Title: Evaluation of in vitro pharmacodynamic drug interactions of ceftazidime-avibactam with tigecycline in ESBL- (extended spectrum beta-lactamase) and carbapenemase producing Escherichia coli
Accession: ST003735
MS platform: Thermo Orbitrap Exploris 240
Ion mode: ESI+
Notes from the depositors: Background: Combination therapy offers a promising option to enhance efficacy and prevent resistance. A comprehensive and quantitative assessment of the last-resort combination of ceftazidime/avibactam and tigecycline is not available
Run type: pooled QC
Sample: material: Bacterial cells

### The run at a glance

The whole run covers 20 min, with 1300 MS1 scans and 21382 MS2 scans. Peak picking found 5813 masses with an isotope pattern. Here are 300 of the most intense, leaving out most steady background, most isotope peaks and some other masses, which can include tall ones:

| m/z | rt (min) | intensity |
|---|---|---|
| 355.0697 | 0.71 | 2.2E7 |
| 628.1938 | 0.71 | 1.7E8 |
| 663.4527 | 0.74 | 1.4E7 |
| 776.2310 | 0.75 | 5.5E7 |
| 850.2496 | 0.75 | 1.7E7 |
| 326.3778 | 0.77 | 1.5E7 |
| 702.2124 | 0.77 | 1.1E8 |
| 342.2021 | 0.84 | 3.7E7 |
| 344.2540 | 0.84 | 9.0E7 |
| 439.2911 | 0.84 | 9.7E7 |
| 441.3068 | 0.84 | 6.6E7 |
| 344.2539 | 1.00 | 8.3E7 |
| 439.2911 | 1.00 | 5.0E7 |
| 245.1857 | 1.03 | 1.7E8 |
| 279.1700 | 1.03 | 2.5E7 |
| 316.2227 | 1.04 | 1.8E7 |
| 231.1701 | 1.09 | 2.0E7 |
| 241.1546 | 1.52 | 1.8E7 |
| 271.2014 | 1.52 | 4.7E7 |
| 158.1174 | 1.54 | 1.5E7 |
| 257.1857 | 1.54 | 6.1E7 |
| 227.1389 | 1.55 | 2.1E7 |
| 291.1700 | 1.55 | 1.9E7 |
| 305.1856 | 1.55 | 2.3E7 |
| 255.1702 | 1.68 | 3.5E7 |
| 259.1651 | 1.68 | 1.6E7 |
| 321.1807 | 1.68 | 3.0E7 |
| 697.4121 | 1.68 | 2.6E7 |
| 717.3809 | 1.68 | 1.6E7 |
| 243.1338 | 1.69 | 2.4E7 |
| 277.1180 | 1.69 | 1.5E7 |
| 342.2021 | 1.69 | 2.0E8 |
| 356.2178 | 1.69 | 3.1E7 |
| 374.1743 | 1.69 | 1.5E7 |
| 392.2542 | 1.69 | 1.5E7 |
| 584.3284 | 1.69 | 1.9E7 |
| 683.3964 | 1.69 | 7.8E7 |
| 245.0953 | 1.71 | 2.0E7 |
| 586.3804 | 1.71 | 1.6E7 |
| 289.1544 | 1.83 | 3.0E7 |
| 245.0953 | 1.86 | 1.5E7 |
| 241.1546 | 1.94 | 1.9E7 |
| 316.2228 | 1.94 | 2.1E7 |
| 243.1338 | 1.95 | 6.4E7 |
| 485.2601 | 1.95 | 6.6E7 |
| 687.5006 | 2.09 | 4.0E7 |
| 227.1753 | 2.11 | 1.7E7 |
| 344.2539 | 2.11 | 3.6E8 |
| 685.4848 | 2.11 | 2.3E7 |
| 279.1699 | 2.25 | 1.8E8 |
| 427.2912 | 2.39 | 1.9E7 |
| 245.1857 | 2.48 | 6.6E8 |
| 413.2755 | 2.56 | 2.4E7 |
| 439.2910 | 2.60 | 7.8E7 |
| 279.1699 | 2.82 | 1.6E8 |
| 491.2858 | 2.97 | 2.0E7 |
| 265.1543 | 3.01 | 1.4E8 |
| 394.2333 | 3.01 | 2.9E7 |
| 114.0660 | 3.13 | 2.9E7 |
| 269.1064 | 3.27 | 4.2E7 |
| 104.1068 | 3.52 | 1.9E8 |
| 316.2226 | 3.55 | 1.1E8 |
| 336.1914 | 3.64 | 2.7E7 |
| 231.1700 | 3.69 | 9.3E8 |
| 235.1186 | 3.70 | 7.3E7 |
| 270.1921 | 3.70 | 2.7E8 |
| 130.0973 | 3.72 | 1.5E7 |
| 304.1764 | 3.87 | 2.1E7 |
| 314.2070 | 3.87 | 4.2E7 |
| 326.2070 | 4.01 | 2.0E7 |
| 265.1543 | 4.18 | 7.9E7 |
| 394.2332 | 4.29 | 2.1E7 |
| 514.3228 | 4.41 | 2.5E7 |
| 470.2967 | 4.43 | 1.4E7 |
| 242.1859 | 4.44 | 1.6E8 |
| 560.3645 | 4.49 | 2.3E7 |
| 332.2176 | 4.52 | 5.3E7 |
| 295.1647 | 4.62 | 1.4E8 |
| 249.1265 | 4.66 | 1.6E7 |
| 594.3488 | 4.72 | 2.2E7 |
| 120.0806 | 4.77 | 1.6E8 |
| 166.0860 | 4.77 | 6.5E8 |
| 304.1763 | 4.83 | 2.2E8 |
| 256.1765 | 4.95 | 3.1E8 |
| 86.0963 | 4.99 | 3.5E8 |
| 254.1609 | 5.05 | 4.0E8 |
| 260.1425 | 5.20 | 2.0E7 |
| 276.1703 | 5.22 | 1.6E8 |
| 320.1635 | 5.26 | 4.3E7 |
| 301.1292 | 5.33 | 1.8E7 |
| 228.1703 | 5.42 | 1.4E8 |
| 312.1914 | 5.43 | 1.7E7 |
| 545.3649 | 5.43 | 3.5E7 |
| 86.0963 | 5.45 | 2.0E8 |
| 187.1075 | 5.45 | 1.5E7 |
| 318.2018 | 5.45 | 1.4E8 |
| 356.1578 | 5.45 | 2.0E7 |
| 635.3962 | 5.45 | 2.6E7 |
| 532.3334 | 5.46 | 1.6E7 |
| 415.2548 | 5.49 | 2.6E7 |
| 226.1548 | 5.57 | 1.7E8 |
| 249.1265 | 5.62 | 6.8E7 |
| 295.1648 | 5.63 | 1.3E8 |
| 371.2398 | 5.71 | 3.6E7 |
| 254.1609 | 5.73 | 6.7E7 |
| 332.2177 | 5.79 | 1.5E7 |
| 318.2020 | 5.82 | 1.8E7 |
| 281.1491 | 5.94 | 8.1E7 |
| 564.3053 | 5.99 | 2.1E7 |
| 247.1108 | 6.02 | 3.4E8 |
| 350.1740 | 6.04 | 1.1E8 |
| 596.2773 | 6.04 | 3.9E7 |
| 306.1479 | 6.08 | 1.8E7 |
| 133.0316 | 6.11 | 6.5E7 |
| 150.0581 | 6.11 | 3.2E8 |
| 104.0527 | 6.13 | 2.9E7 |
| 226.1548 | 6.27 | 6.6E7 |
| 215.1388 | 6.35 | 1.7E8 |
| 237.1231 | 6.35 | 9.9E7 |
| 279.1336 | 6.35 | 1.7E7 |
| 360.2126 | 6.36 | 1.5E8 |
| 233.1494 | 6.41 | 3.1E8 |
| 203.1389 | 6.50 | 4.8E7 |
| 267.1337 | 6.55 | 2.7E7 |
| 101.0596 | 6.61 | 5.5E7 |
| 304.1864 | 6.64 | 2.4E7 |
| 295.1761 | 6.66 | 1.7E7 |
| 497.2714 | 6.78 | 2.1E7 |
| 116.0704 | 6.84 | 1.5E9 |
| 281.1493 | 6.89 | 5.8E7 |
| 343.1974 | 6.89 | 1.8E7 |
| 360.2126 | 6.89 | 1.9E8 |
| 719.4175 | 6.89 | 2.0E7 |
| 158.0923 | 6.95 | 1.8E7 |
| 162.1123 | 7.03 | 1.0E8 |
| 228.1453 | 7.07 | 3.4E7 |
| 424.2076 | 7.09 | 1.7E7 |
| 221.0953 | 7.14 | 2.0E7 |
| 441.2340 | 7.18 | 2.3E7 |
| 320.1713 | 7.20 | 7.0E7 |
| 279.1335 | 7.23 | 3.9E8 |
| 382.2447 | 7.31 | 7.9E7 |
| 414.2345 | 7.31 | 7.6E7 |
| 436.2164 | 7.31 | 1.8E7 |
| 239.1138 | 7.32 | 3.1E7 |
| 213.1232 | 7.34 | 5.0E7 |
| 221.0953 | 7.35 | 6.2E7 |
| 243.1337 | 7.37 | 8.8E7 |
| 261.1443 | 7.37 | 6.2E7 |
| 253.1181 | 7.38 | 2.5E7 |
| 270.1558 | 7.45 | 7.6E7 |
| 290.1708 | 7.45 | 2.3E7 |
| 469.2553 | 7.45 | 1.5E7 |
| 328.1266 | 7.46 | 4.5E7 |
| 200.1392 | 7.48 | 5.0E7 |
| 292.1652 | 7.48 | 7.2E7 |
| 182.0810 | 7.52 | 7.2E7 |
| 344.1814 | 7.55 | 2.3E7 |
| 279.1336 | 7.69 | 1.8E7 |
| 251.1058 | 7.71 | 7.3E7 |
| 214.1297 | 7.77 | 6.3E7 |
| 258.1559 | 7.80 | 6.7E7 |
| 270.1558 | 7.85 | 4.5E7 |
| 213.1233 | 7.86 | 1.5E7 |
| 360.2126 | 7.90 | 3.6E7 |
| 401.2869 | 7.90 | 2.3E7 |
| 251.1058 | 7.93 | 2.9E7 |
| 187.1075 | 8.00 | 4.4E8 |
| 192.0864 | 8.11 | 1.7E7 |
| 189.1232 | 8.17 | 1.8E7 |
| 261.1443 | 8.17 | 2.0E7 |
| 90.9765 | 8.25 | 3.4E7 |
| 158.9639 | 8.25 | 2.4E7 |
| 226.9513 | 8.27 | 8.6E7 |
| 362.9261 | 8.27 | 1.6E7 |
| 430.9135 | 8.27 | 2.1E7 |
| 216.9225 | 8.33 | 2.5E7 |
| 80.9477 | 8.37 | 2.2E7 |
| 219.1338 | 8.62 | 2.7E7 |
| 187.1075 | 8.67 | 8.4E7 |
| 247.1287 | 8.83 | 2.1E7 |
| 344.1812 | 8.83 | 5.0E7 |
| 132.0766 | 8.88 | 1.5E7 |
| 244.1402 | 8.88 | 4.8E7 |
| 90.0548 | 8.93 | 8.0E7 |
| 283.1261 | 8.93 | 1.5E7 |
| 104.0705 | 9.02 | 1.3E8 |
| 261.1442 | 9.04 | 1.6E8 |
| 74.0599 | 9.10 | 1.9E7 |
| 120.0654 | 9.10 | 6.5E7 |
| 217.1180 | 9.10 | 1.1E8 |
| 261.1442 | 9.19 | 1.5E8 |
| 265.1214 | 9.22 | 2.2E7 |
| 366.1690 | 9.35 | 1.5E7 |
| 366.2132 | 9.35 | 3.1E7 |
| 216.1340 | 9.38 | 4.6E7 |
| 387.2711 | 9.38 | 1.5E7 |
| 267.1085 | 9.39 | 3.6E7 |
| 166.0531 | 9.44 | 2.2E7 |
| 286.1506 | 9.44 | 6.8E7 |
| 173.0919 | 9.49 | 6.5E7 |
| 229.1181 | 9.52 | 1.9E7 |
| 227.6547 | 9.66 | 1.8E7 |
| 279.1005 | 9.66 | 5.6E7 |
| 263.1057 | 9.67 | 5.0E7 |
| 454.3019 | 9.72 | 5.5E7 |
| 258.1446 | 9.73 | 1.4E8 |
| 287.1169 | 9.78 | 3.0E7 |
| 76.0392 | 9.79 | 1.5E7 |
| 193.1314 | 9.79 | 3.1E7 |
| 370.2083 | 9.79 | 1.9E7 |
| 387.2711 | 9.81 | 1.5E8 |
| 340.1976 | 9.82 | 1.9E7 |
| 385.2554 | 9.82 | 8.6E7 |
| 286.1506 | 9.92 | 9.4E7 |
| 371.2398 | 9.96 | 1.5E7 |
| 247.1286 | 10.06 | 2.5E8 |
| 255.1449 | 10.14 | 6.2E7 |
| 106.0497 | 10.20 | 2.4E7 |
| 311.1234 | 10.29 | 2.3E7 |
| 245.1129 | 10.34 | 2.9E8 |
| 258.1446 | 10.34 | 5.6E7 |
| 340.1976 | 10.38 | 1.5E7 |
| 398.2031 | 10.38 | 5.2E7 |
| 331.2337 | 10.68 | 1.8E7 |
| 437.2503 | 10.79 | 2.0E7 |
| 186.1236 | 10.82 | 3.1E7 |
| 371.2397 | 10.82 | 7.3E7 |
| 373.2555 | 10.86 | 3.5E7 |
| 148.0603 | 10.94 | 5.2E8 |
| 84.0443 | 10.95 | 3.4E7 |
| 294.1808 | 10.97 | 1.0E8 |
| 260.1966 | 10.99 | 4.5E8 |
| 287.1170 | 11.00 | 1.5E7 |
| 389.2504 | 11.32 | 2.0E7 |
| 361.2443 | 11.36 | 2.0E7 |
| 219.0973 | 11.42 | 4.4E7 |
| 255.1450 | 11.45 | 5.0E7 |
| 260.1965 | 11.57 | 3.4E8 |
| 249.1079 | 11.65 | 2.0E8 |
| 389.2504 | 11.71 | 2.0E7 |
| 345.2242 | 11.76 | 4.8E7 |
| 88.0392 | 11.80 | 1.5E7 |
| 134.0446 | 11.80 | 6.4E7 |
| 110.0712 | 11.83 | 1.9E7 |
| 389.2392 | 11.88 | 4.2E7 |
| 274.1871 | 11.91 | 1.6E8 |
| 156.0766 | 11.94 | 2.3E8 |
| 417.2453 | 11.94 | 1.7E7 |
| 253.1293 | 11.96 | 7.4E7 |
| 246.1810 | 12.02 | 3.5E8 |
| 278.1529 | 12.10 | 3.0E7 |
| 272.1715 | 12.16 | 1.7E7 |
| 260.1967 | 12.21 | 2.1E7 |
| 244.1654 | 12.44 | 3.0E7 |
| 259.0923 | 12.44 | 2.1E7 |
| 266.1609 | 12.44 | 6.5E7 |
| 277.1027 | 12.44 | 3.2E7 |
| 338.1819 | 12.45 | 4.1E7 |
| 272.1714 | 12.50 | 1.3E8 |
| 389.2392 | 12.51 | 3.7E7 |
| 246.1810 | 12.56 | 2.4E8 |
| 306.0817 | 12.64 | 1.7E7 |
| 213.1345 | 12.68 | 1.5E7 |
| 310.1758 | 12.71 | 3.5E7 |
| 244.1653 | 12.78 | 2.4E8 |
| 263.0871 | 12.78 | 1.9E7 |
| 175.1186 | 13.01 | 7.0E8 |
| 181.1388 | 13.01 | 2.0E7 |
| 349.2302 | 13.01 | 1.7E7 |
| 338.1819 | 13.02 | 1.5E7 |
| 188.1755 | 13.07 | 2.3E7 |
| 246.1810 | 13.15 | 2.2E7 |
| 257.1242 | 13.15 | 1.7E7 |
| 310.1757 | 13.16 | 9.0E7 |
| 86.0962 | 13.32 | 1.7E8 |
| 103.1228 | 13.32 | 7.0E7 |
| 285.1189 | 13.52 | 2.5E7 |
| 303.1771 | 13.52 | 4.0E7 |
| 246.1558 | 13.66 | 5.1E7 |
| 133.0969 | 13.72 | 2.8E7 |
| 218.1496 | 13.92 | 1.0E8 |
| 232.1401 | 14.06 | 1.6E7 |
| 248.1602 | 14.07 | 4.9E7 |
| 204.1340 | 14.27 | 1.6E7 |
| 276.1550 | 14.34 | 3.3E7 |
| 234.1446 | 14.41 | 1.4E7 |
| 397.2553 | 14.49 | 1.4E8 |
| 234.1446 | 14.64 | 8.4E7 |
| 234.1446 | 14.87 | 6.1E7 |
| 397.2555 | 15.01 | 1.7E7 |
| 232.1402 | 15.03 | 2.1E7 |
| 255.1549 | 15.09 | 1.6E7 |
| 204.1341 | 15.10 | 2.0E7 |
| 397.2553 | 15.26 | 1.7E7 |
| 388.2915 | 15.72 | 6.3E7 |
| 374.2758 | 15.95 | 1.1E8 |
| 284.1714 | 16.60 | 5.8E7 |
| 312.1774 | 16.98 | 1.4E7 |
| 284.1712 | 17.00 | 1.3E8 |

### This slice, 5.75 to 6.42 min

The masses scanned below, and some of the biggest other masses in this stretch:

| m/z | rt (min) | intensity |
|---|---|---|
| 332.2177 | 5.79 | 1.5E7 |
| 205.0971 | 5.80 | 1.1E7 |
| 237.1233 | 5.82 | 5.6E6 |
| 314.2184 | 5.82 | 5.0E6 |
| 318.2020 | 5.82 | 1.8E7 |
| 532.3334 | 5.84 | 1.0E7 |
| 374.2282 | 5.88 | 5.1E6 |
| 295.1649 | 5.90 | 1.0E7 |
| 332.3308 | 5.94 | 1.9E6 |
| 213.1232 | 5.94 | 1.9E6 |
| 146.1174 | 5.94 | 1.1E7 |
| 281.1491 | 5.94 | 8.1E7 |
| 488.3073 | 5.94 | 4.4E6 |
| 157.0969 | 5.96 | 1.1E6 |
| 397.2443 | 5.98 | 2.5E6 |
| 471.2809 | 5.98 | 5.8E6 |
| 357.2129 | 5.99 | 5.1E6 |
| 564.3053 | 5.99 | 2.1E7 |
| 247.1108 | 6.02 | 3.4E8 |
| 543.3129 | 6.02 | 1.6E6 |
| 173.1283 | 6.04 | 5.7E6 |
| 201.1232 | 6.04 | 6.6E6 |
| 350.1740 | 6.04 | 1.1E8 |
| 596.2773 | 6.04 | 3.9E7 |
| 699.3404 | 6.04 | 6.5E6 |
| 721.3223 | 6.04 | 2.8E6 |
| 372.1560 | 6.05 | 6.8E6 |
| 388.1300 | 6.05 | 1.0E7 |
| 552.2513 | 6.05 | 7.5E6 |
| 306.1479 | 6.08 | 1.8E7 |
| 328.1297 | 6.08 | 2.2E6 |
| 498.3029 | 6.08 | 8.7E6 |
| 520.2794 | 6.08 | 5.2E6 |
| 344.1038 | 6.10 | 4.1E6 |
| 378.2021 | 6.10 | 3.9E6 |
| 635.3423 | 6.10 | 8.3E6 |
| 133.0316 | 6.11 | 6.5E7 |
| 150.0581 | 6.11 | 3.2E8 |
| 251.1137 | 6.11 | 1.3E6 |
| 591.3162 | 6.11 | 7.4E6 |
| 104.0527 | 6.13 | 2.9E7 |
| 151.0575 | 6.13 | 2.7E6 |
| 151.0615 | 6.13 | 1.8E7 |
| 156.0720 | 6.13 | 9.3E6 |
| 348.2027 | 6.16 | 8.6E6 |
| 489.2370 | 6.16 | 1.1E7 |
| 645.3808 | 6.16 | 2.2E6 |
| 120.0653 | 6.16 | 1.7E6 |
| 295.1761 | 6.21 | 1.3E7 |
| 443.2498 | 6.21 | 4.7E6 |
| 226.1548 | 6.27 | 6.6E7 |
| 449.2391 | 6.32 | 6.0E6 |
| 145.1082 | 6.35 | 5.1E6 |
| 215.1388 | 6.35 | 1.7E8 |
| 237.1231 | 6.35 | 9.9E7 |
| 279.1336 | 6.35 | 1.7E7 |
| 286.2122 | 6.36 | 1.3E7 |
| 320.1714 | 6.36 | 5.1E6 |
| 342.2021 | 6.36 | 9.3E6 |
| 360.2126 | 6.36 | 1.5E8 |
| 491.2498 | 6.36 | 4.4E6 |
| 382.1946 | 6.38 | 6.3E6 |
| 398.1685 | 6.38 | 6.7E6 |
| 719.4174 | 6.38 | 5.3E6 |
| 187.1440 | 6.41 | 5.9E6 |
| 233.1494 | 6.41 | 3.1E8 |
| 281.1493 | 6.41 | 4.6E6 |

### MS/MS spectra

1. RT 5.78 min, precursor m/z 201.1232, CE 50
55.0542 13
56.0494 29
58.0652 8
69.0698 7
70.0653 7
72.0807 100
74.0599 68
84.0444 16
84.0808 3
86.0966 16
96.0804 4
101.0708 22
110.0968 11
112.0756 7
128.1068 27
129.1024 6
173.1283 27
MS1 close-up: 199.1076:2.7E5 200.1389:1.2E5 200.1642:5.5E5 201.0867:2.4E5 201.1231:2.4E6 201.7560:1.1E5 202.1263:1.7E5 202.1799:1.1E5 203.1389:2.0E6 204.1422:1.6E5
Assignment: Composition C9H17N2O3+; not identified further. (p = 1.00).
Candidates for C9H16N2O3 [M+H]+, with the chance of each:
  3-[(1R)-1-hydroxyethyl]-6-propan-2-ylpiperazine-2,5-dione, CC(C)C1NC(=O)C(C(C)O)NC1=O 0.16
  something else 0.84
Peak assignments:
  m/z 173.1283 C8H17N2O2+ loss of CO
  m/z 129.1024 C6H13N2O+ loss of C3H4O2
  m/z 128.1068 C7H14NO+ loss of C2H3NO2
  m/z 112.0756 C6H10NO+ loss of C3H7NO2
  m/z 110.0968 C7H12N+ loss of C2H5NO3
  m/z 101.0708 C4H9N2O+ loss of C5H8O2
  m/z 86.0966 C5H12N+ loss of C4H5NO3
  m/z 84.0444 C4H6NO+ loss of C5H11NO2
  m/z 74.0599 C3H8NO+ loss of C6H9NO2
  m/z 72.0807 C4H10N+ loss of C5H7NO3
  m/z 70.0653 C4H8N+ loss of C5H9NO3
  m/z 69.0698 C5H9+ loss of C4H8N2O3
  m/z 58.0652 C3H8N+ loss of C6H9NO3
  m/z 56.0494 C3H6N+ loss of C6H11NO3
  m/z 55.0542 C4H7+ loss of C5H10N2O3

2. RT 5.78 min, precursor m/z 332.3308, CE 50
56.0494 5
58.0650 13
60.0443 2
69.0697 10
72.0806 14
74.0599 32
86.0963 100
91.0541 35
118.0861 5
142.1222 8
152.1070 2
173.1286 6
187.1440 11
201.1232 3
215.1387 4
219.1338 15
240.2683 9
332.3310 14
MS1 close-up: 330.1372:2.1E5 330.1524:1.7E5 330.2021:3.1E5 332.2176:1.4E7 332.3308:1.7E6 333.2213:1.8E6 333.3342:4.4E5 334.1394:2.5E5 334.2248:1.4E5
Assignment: Likely formula C23H42N ([M]+, ion C23H42N+). (p = 0.98).
Candidates for C23H42N [M]+, with the chance of each:
  benzyl-dodecyl-diethylazanium, CCCCCCCCCCCC[N+](CC)(CC)Cc1ccccc1 0.44
  Benzyl-dimethyl-tetradecylammonium, CCCCCCCCCCCCCC[N+](C)(C)Cc1ccccc1 0.14
  something else 0.42
Peak assignments:
  m/z 332.3310 C23H42N+ precursor
  m/z 240.2683 C16H34N+ loss of C7H8
  m/z 91.0541 C7H7+
  m/z 86.0963 C5H12N+
  m/z 72.0806 C4H10N+
  m/z 69.0697 C5H9+
  m/z 58.0650 C3H8N+
  m/z 56.0494 C3H6N+

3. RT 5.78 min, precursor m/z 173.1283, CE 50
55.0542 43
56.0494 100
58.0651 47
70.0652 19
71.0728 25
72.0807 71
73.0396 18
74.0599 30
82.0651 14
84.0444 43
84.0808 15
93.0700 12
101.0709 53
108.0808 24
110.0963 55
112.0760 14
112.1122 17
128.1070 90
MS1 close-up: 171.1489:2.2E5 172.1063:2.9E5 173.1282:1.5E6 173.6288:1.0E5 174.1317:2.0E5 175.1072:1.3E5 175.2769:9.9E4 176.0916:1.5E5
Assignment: Composition C8H17N2O2+; not identified further. (p = 0.99).
Peak assignments:
  m/z 128.1070 C7H14NO+ loss of CH3NO
  m/z 112.1122 C7H14N+ loss of CH3NO2
  m/z 112.0760 C6H10NO+ loss of C2H7NO
  m/z 110.0963 C7H12N+ loss of CH5NO2
  m/z 108.0808 C7H10N+
  m/z 101.0709 C4H9N2O+ loss of C4H8O
  m/z 93.0700 C7H9+
  m/z 84.0808 C5H10N+ loss of C3H7NO2
  m/z 84.0444 C4H6NO+ loss of C4H11NO
  m/z 82.0651 C5H8N+ loss of C3H9NO2
  m/z 74.0599 C3H8NO+ loss of C5H9NO
  m/z 73.0396 C2H5N2O+ loss of C6H12O
  m/z 72.0807 C4H10N+ loss of C4H7NO2
  m/z 70.0652 C4H8N+ loss of C4H9NO2
  m/z 58.0651 C3H8N+ loss of C5H9NO2
  m/z 56.0494 C3H6N+ loss of C5H11NO2
  m/z 55.0542 C4H7+ loss of C4H10N2O2

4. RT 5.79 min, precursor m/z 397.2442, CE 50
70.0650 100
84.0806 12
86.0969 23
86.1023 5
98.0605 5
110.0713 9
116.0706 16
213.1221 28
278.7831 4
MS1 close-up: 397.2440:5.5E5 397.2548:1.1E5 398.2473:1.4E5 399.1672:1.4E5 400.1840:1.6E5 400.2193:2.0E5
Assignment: Likely formula C19H32N4O5 ([M+H]+, ion C19H33N4O5+). (p = 0.99).
Candidates for C19H32N4O5 [M+H]+, with the chance of each:
  CC(C)CC(N)C(=O)NC(C)C(=O)N1CCCC1C(=O)N1CCCC1C(=O)O (in silico) 0.05
  CC(C)CC(NC(=O)C(C)N)C(=O)N1CCCC1C(=O)N1CCCC1C(=O)O (in silico) 0.04
  CCC(C)C(NC(=O)C(C)N)C(=O)N1CCCC1C(=O)N1CCCC1C(=O)O (in silico) 0.04
  CCC(C)C(N)C(=O)NC(C)C(=O)N1CCCC1C(=O)N1CCCC1C(=O)O (in silico) 0.03
  something else 0.84
Peak assignments:
  m/z 116.0706 C5H10NO2+
  m/z 110.0713 C5H8N3+
  m/z 98.0605 C5H8NO+
  m/z 86.0969 C5H12N+
  m/z 84.0806 C5H10N+
  m/z 70.0650 C4H8N+

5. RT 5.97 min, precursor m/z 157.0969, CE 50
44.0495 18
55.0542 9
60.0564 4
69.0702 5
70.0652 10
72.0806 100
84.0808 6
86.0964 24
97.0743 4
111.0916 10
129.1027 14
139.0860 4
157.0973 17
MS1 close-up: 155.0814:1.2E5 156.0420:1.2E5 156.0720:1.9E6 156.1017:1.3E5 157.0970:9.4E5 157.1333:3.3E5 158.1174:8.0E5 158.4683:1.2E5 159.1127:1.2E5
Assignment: Likely formula C7H12N2O2 ([M+H]+, ion C7H13N2O2+). (p = 0.91).
Peak assignments:
  m/z 157.0973 C7H13N2O2+ precursor
  m/z 139.0860 C7H11N2O+ loss of H2O
  m/z 129.1027 C6H13N2O+ loss of CO
  m/z 111.0916 C6H11N2+ loss of CH2O2
  m/z 86.0964 C5H12N+ loss of C2HNO2
  m/z 84.0808 C5H10N+ loss of C2H3NO2
  m/z 72.0806 C4H10N+ loss of C3H3NO2
  m/z 70.0652 C4H8N+ loss of C3H5NO2
  m/z 69.0702 C5H9+ loss of C2H4N2O2
  m/z 55.0542 C4H7+ loss of C3H6N2O2
  m/z 44.0495 C2H6N+ loss of C5H7NO2

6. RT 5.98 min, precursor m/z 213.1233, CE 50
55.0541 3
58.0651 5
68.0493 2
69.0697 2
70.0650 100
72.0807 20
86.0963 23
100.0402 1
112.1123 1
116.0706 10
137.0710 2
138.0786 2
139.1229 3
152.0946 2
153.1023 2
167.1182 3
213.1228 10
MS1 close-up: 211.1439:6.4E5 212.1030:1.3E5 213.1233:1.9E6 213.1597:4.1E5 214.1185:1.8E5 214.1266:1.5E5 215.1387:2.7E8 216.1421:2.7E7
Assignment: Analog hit: Pro-ile | CCC(C)C(NC(=O)C1CCCN1)C(=O)O | [M+H]+ | delta -16.0313 | -CH4. (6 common, 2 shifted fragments) Formula C10H16N2O3, [M+H]+.
Peak assignments:
  m/z 213.1228 C10H17N2O3+ precursor
  m/z 167.1182 C9H15N2O+ loss of CH2O2
  m/z 116.0706 C5H10NO2+ loss of C5H7NO
  m/z 86.0963 C5H12N+ loss of C5H5NO3
  m/z 72.0807 C4H10N+ loss of C6H7NO3
  m/z 70.0650 C4H8N+ loss of C6H9NO3
  m/z 69.0697 C5H9+ loss of C5H8N2O3
  m/z 68.0493 C4H6N+ loss of C6H11NO3
  m/z 55.0541 C4H7+ loss of C6H10N2O3

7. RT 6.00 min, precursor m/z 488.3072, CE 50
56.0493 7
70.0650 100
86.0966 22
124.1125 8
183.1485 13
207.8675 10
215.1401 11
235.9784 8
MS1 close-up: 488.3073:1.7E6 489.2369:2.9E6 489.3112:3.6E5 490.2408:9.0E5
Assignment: Composition C22H42N5O7+; not identified further. This ion alone may not settle the call. (p = 0.97).
Peak assignments:
  m/z 183.1485 C10H19N2O+
  m/z 124.1125 C8H14N+
  m/z 86.0966 C5H12N+
  m/z 70.0650 C4H8N+
  m/z 56.0493 C3H6N+

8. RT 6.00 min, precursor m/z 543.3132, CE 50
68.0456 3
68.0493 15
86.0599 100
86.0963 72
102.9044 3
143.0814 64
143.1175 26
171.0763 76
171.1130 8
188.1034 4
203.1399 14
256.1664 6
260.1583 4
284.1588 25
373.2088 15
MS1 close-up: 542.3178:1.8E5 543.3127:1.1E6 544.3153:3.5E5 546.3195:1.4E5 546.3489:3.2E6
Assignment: Likely formula C24H42N6O8 ([M+H]+, ion C24H43N6O8+). (p = 0.99). Likely class: Carboxylic acids and derivatives.
Peak assignments:
  m/z 373.2088 C16H29N4O6+ loss of C8H14N2O2
  m/z 284.1588 C11H20N6O3+•
  m/z 188.1034 C7H14N3O3+
  m/z 171.1130 C8H15N2O2+
  m/z 171.0763 C7H11N2O3+
  m/z 143.1175 C7H15N2O+
  m/z 143.0814 C6H11N2O2+
  m/z 86.0963 C5H12N+
  m/z 86.0599 C4H8NO+
  m/z 68.0493 C4H6N+

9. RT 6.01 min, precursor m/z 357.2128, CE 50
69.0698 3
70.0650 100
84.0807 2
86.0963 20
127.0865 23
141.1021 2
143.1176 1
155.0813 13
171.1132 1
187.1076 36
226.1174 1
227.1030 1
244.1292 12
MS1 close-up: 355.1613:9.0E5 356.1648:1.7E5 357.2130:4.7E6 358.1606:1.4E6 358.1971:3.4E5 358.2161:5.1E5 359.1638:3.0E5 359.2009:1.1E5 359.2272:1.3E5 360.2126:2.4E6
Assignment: Likely formula C16H28N4O5 ([M+H]+, ion C16H29N4O5+). (p = 1.00).
Candidates for C16H28N4O5 [M+H]+, with the chance of each:
  CCC(C)C(N)C(=O)NCC(=O)N1CCCC1C(=O)NC(C)C(=O)O (in silico) 0.20
  something else 0.80
Peak assignments:
  m/z 244.1292 C10H18N3O4+ loss of C6H11NO
  m/z 187.1076 C8H15N2O3+ loss of C8H14N2O2
  m/z 155.0813 C7H11N2O2+
  m/z 127.0865 C6H11N2O+
  m/z 86.0963 C5H12N+
  m/z 70.0650 C4H8N+

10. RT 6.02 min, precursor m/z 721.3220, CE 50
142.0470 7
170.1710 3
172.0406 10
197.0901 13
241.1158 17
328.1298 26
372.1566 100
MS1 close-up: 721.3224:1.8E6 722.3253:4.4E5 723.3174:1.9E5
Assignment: Composition C28H54N6NaO10S2+; not identified further. (p = 0.98).
Peak assignments:
  m/z 197.0901 C7H14N2NaO3+
  m/z 172.0406 C5H11NNaO2S+
  m/z 142.0470 C4H9NNaO3+

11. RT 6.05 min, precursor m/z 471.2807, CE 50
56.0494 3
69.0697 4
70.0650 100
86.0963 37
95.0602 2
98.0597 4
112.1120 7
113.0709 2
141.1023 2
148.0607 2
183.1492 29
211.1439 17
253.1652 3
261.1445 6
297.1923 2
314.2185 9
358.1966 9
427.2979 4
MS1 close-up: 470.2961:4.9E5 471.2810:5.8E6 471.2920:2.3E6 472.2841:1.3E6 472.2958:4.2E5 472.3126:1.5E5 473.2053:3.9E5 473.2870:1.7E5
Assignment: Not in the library, but it fragments like diprotin A (CCC(C)C(N)C(=O)N1CCCC1C(=O)NC(C(=O)O)C(C)CC) offset by +129.0426 = +C5H7NO3. (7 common, 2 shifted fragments) Ion C22H39N4O7+, neutral C22H38N4O7. The formula is firmer than the structure.
Peak assignments:
  m/z 358.1966 C16H28N3O6+ loss of C6H11NO
  m/z 261.1445 C11H21N2O5+
  m/z 211.1439 C11H19N2O2+
  m/z 183.1492 C10H19N2O+
  m/z 98.0597 C5H8NO+
  m/z 86.0963 C5H12N+
  m/z 70.0650 C4H8N+
  m/z 69.0697 C5H9+

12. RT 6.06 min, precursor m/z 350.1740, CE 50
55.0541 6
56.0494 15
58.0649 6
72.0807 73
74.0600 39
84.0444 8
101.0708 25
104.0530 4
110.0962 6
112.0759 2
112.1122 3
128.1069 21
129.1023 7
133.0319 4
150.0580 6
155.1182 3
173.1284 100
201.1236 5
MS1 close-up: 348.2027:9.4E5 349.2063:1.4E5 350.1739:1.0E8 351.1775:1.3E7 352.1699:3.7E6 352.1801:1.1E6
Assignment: Tentatively Thr-Val-Met, CSCCC(NC(=O)C(NC(=O)C(N)C(C)O)C(C)C)C(=O)O or a related isomer (C14H27N3O5S, [M+H]+). (p = 0.68). Likely class: Carboxylic acids and derivatives.
Peak assignments:
  m/z 201.1236 C9H17N2O3+ loss of C5H11NO2S
  m/z 173.1284 C8H17N2O2+ loss of C6H11NO3S
  m/z 150.0580 C5H12NO2S+
  m/z 129.1023 C6H13N2O+
  m/z 128.1069 C7H14NO+
  m/z 110.0962 C7H12N+
  m/z 104.0530 C4H10NS+
  m/z 101.0708 C4H9N2O+
  m/z 84.0444 C4H6NO+
  m/z 74.0600 C3H8NO+
  m/z 72.0807 C4H10N+
  m/z 58.0649 C3H8N+
  m/z 56.0494 C3H6N+
  m/z 55.0541 C4H7+

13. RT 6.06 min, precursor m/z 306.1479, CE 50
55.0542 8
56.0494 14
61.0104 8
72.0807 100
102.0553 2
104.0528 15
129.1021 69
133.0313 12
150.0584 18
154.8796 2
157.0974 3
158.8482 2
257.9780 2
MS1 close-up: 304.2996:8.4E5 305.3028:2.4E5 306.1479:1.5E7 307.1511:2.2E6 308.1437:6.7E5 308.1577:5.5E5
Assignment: Likely formula C12H23N3O4S ([M+H]+, ion C12H24N3O4S+). (p = 0.99).
Candidates for C12H23N3O4S [M+H]+, with the chance of each:
  Val-Gly-Met, CSCCC(NC(=O)CNC(=O)C(N)C(C)C)C(=O)O 0.23
  Gly-Val-Met, CSCCC(NC(=O)C(NC(=O)CN)C(C)C)C(=O)O 0.10
  something else 0.67
Peak assignments:
  m/z 150.0584 C5H12NO2S+ loss of C7H12N2O2
  m/z 133.0313 C5H9O2S+ loss of C7H15N3O2
  m/z 129.1021 C6H13N2O+ loss of C6H11NO3S
  m/z 104.0528 C4H10NS+
  m/z 72.0807 C4H10N+
  m/z 61.0104 C2H5S+
  m/z 56.0494 C3H6N+
  m/z 55.0542 C4H7+

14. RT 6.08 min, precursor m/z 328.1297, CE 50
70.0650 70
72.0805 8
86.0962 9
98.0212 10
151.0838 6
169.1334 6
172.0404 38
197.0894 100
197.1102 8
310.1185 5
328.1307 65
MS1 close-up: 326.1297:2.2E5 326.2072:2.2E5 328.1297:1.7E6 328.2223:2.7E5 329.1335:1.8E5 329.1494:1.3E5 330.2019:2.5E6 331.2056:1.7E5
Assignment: Elutes with scan 13, and the two masses fit one molecule, C12H23N3O4S, as [M+H]+ there and [M+Na]+ here. That would make the ion C12H23N3NaO4S+.
Candidates for C12H23N3O4S [M+Na]+, with the chance of each:
  Gly-Val-Met, CSCCC(NC(=O)C(NC(=O)CN)C(C)C)C(=O)O 0.14
  Val-Gly-Met, CSCCC(NC(=O)CNC(=O)C(N)C(C)C)C(=O)O 0.03
  something else 0.83
Peak assignments:
  m/z 328.1307 C12H23N3NaO4S+ precursor
  m/z 310.1185 C12H21N3NaO3S+ loss of H2O
  m/z 197.1102 C10H17N2S+ loss of C2H6NNaO4
  m/z 197.0894 C7H14N2NaO3+ loss of C5H9NOS
  m/z 172.0404 C5H11NNaO2S+ loss of C7H12N2O2
  m/z 169.1334 C9H17N2O+ loss of C3H6NNaO3S
  m/z 151.0838 C6H12N2NaO+ loss of C6H11NO3S
  m/z 98.0212 C2H5NNaO2+
  m/z 86.0962 C5H12N+
  m/z 72.0805 C4H10N+
  m/z 70.0650 C4H8N+

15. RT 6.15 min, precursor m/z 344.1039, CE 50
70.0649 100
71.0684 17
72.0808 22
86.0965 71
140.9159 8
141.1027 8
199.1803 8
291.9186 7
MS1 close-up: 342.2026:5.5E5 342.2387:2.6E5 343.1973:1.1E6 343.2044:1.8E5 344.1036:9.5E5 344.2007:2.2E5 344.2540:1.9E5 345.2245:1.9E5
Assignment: Appears at about the same time as scan 13, and together they fit one molecule, C12H23N3O4S, as [M+H]+ there and [M+K]+ here. That would make the ion C12H23KN3O4S+.
Peak assignments:
  m/z 199.1803 C11H23N2O+ loss of CKNO3S
  m/z 141.1027 C7H13N2O+
  m/z 86.0965 C5H12N+
  m/z 72.0808 C4H10N+
  m/z 70.0649 C4H8N+

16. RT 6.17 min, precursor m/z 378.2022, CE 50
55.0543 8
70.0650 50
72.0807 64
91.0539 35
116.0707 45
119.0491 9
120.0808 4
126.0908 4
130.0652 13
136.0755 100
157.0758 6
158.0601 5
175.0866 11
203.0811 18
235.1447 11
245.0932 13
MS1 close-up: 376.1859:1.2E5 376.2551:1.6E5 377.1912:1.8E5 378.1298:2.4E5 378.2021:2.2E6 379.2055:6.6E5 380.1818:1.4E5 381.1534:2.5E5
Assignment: Tentatively Val-Tyr-Pro, CC(C)C(N)C(=O)NC(Cc1ccc(O)cc1)C(=O)N1CCCC1C(=O)O or a related isomer (C19H27N3O5, [M+H]+). (p = 0.52). Likely class: Carboxylic acids and derivatives.
Peak assignments:
  m/z 235.1447 C13H19N2O2+ loss of C6H9NO3
  m/z 203.0811 C11H11N2O2+ loss of C8H17NO3
  m/z 175.0866 C10H11N2O+
  m/z 158.0601 C10H8NO+
  m/z 157.0758 C10H9N2+
  m/z 136.0755 C8H10NO+
  m/z 130.0652 C9H8N+
  m/z 119.0491 C8H7O+
  m/z 116.0707 C5H10NO2+
  m/z 91.0539 C7H7+
  m/z 72.0807 C4H10N+
  m/z 70.0650 C4H8N+
  m/z 55.0543 C4H7+

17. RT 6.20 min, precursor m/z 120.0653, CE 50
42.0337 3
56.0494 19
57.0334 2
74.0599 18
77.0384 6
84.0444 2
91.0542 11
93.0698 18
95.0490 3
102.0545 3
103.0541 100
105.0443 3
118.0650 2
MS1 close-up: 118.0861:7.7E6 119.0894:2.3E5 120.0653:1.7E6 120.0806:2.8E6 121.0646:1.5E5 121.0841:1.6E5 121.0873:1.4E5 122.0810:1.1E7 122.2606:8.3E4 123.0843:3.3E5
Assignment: Composition C4H10NO3+; not identified further. The spectrum may be mixed.

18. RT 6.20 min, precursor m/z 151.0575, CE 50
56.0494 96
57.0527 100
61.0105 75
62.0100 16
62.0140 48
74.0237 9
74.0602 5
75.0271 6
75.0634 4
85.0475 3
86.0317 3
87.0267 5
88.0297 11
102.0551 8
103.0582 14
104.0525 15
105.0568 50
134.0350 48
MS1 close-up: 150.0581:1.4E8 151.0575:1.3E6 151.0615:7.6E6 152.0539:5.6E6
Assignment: Fragments with one fitting formula: 74.0237 C2H4NO2+, 56.0494 C3H6N+. No confident formula. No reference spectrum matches. The spectrum may be mixed.

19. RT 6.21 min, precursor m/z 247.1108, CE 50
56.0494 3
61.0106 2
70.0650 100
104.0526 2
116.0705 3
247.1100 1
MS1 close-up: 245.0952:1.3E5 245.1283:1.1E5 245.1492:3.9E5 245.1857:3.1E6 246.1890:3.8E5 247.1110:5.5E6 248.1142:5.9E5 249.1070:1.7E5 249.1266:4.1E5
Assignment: [M+H]+ of C10H18N2O3S; probably Methionylproline, CSCCC(N)C(=O)N1CCCC1C(=O)O or a near isomer. (p = 0.73). Likely class: Carboxylic acids and derivatives.
Peak assignments:
  m/z 247.1100 C10H19N2O3S+ precursor
  m/z 70.0650 C4H8N+ loss of C6H11NO3S

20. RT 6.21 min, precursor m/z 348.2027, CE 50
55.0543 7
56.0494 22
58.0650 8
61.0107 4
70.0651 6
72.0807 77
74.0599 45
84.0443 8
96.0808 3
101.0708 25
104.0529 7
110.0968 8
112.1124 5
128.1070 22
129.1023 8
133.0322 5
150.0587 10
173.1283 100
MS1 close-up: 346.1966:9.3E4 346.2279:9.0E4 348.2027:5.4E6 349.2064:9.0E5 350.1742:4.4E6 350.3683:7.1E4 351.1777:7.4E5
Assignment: Composition C17H26N5O3+; not identified further. This scan alone may not settle the call. (p = 0.91).
Peak assignments:
  m/z 173.1283 C8H17N2O2+ loss of C9H9N3O
  m/z 129.1023 C6H13N2O+
  m/z 128.1070 C7H14NO+
  m/z 112.1124 C7H14N+
  m/z 110.0968 C7H12N+
  m/z 101.0708 C4H9N2O+
  m/z 84.0443 C4H6NO+
  m/z 74.0599 C3H8NO+
  m/z 72.0807 C4H10N+
  m/z 70.0651 C4H8N+
  m/z 58.0650 C3H8N+
  m/z 56.0494 C3H6N+
  m/z 55.0543 C4H7+

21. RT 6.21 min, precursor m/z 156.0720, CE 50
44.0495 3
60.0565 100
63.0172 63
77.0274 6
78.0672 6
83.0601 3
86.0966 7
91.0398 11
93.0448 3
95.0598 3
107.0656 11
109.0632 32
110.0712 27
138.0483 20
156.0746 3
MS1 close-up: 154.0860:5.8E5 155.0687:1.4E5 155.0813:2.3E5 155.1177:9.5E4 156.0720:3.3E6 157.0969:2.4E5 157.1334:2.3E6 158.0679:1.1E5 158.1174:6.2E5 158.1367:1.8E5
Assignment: No confident formula. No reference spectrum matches.

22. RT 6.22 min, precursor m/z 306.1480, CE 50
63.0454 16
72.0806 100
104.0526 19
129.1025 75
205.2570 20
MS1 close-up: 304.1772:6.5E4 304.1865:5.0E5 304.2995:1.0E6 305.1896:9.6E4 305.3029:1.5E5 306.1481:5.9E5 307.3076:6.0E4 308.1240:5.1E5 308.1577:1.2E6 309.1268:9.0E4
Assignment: Tentatively Val-Gly-Met, CSCCC(NC(=O)CNC(=O)C(N)C(C)C)C(=O)O or a related isomer (C12H23N3O4S, [M+H]+). (p = 0.51).
Peak assignments:
  m/z 129.1025 C6H13N2O+ loss of C6H11NO3S
  m/z 104.0526 C4H10NS+
  m/z 72.0806 C4H10N+

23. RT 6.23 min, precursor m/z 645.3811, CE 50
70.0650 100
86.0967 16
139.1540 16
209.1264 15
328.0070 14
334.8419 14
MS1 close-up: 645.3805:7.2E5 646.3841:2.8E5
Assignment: Fragments with one fitting formula: 86.0967 C5H12N+, 70.0650 C4H8N+. Possible markers: 86.0967 (leucine or isoleucine immonium), 70.0650 (proline immonium). No confident formula. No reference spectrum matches.

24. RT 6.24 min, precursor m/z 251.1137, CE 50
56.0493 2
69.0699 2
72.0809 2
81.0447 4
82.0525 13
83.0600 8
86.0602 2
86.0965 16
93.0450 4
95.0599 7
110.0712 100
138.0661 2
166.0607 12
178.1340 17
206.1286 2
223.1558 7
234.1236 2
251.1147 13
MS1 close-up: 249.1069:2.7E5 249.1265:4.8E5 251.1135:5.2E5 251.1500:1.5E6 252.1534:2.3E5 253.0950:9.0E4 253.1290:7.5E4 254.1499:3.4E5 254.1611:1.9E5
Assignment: Likely formula C11H14N4O3 ([M+H]+, ion C11H15N4O3+). (p = 0.87) Likely class: Carboxylic acids and derivatives. The spectrum may be mixed.
Peak assignments:
  m/z 251.1147 C11H15N4O3+ precursor
  m/z 166.0607 C7H8N3O2+ loss of C4H7NO
  m/z 110.0712 C5H8N3+ loss of C6H7NO3
  m/z 95.0599 C5H7N2+ loss of C6H8N2O3
  m/z 86.0965 C5H12N+ loss of C6H3N3O3
  m/z 83.0600 C4H7N2+ loss of C7H8N2O3
  m/z 81.0447 C4H5N2+ loss of C7H10N2O3

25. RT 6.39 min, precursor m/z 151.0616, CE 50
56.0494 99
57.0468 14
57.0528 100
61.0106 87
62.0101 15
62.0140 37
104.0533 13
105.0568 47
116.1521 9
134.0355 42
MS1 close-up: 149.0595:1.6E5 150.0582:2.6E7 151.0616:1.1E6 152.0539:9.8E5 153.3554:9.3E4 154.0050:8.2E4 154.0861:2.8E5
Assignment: Composition C5H12NO2S+; not identified further. The selected precursor is its M+1 isotope peak. (p = 0.98)

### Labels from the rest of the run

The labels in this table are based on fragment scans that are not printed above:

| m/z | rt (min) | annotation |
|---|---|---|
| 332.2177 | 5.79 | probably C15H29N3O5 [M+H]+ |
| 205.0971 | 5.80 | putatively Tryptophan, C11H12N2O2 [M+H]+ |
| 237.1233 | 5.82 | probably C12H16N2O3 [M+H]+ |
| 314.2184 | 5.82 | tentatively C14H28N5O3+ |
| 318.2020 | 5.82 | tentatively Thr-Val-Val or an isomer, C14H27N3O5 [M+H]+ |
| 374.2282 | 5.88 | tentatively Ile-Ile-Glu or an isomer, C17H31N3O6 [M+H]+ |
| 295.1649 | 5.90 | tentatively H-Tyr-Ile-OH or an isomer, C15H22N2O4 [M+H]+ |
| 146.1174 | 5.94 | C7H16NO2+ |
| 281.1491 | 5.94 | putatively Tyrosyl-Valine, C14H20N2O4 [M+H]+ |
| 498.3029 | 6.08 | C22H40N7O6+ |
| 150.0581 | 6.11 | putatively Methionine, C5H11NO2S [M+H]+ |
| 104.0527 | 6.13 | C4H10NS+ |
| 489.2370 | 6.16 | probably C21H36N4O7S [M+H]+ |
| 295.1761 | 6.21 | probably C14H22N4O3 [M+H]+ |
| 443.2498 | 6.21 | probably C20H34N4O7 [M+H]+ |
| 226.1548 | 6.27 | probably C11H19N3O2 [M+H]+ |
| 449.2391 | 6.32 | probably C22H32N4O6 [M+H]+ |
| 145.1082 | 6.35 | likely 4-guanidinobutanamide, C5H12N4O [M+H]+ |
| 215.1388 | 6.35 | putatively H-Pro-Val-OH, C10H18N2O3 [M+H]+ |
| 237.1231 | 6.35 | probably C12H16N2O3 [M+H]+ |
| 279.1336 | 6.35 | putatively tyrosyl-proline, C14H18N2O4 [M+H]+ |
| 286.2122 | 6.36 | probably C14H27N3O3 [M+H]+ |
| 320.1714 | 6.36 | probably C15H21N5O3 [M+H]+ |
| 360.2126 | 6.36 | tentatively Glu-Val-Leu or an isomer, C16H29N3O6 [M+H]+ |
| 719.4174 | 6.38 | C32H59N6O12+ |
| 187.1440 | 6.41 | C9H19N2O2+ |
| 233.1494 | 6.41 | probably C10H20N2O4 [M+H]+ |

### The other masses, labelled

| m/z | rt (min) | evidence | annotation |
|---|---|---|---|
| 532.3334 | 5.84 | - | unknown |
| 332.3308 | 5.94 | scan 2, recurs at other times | probably C23H42N [M]+ (perhaps background, or a peak's tail) |
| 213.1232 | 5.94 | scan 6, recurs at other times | probably C10H16N2O3 [M+H]+ (perhaps background, or a peak's tail) |
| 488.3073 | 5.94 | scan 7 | probably C22H42N5O7+ |
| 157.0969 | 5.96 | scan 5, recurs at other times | probably C7H12N2O2 [M+H]+ (perhaps background, or a peak's tail) |
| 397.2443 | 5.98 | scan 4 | probably C19H32N4O5 [M+H]+ |
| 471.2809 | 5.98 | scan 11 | C22H39N4O7+ |
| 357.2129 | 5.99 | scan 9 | probably C16H28N4O5 [M+H]+ |
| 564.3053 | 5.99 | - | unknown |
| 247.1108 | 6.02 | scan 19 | likely Methionylproline or an isomer, C10H18N2O3S [M+H]+ |
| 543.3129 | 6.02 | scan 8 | probably C24H42N6O8 [M+H]+ |
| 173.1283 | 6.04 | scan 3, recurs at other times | C8H17N2O2+ (perhaps background, or a peak's tail) |
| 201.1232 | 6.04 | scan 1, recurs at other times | C9H17N2O3+ (perhaps background, or a peak's tail) |
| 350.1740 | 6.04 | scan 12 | tentatively Thr-Val-Met or an isomer, C14H27N3O5S [M+H]+ |
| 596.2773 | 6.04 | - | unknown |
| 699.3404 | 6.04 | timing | probably [2M+H]+ of the molecule that gives 350.1740 (tentatively Thr-Val-Met or an isomer) |
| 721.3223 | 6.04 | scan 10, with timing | probably [2M+Na]+ of the molecule that gives 350.1740 (tentatively Thr-Val-Met or an isomer) |
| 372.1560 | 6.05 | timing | probably [M+Na]+ of the molecule that gives 350.1740 (tentatively Thr-Val-Met or an isomer) |
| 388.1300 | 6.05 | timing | probably [M+K]+ of the molecule that gives 350.1740 (tentatively Thr-Val-Met or an isomer) |
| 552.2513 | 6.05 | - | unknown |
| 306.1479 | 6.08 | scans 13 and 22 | tentatively Val-Gly-Met or an isomer, C12H23N3O4S [M+H]+ |
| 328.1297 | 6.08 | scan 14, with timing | probably [M+Na]+ of the molecule that gives 306.1479 (tentatively Val-Gly-Met or an isomer) |
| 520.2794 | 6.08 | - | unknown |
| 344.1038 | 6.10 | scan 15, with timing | probably [M+K]+ of the molecule that gives 306.1479 (tentatively Val-Gly-Met or an isomer) |
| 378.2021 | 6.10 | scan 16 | tentatively Val-Tyr-Pro or an isomer, C19H27N3O5 [M+H]+ |
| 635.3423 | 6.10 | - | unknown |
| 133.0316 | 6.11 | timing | probably [M+H-NH3]+ of the molecule that gives 150.0581 (putatively Methionine) |
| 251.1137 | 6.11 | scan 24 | probably C11H14N4O3 [M+H]+ (the spectrum may be mixed) |
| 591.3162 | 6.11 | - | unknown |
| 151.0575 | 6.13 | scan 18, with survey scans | probably an isotope peak of 150.0581 |
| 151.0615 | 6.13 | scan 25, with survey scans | probably an isotope peak of 150.0581 |
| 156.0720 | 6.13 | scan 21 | unknown |
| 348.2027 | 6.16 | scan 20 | probably C17H26N5O3+ |
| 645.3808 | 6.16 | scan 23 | unknown |
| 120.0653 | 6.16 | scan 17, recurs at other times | probably C4H10NO3+ (the spectrum may be mixed) (perhaps background, or a peak's tail) |
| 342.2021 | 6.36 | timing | probably [M+H-H2O]+ of the molecule that gives 360.2126 (tentatively Glu-Val-Leu or an isomer) |
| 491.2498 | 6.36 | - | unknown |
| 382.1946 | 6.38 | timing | probably [M+Na]+ of the molecule that gives 360.2126 (tentatively Glu-Val-Leu or an isomer) |
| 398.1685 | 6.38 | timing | probably [M+K]+ of the molecule that gives 360.2126 (tentatively Glu-Val-Leu or an isomer) |
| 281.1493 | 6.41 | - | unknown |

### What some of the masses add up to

- At 6.04 min, 5 masses probably come from one molecule, tentatively Thr-Val-Met or an isomer (C14H27N3O5S): 350.1740 [M+H]+, 372.1560 [M+Na]+, 388.1300 [M+K]+, 699.3404 [2M+H]+ and 721.3223 [2M+Na]+.
- At 6.08 min, 3 masses probably come from one molecule, tentatively Val-Gly-Met or an isomer (C12H23N3O4S): 306.1479 [M+H]+, 328.1297 [M+Na]+ and 344.1038 [M+K]+.
- At 6.11 min, 2 masses probably come from one molecule, putatively Methionine (C5H11NO2S): 150.0581 [M+H]+ and 133.0316 [M+H-NH3]+.
- At 6.36 min, 4 masses probably come from one molecule, tentatively Glu-Val-Leu or an isomer (C16H29N3O6): 360.2126 [M+H]+, 382.1946 [M+Na]+, 398.1685 [M+K]+ and 342.2021 [M+H-H2O]+.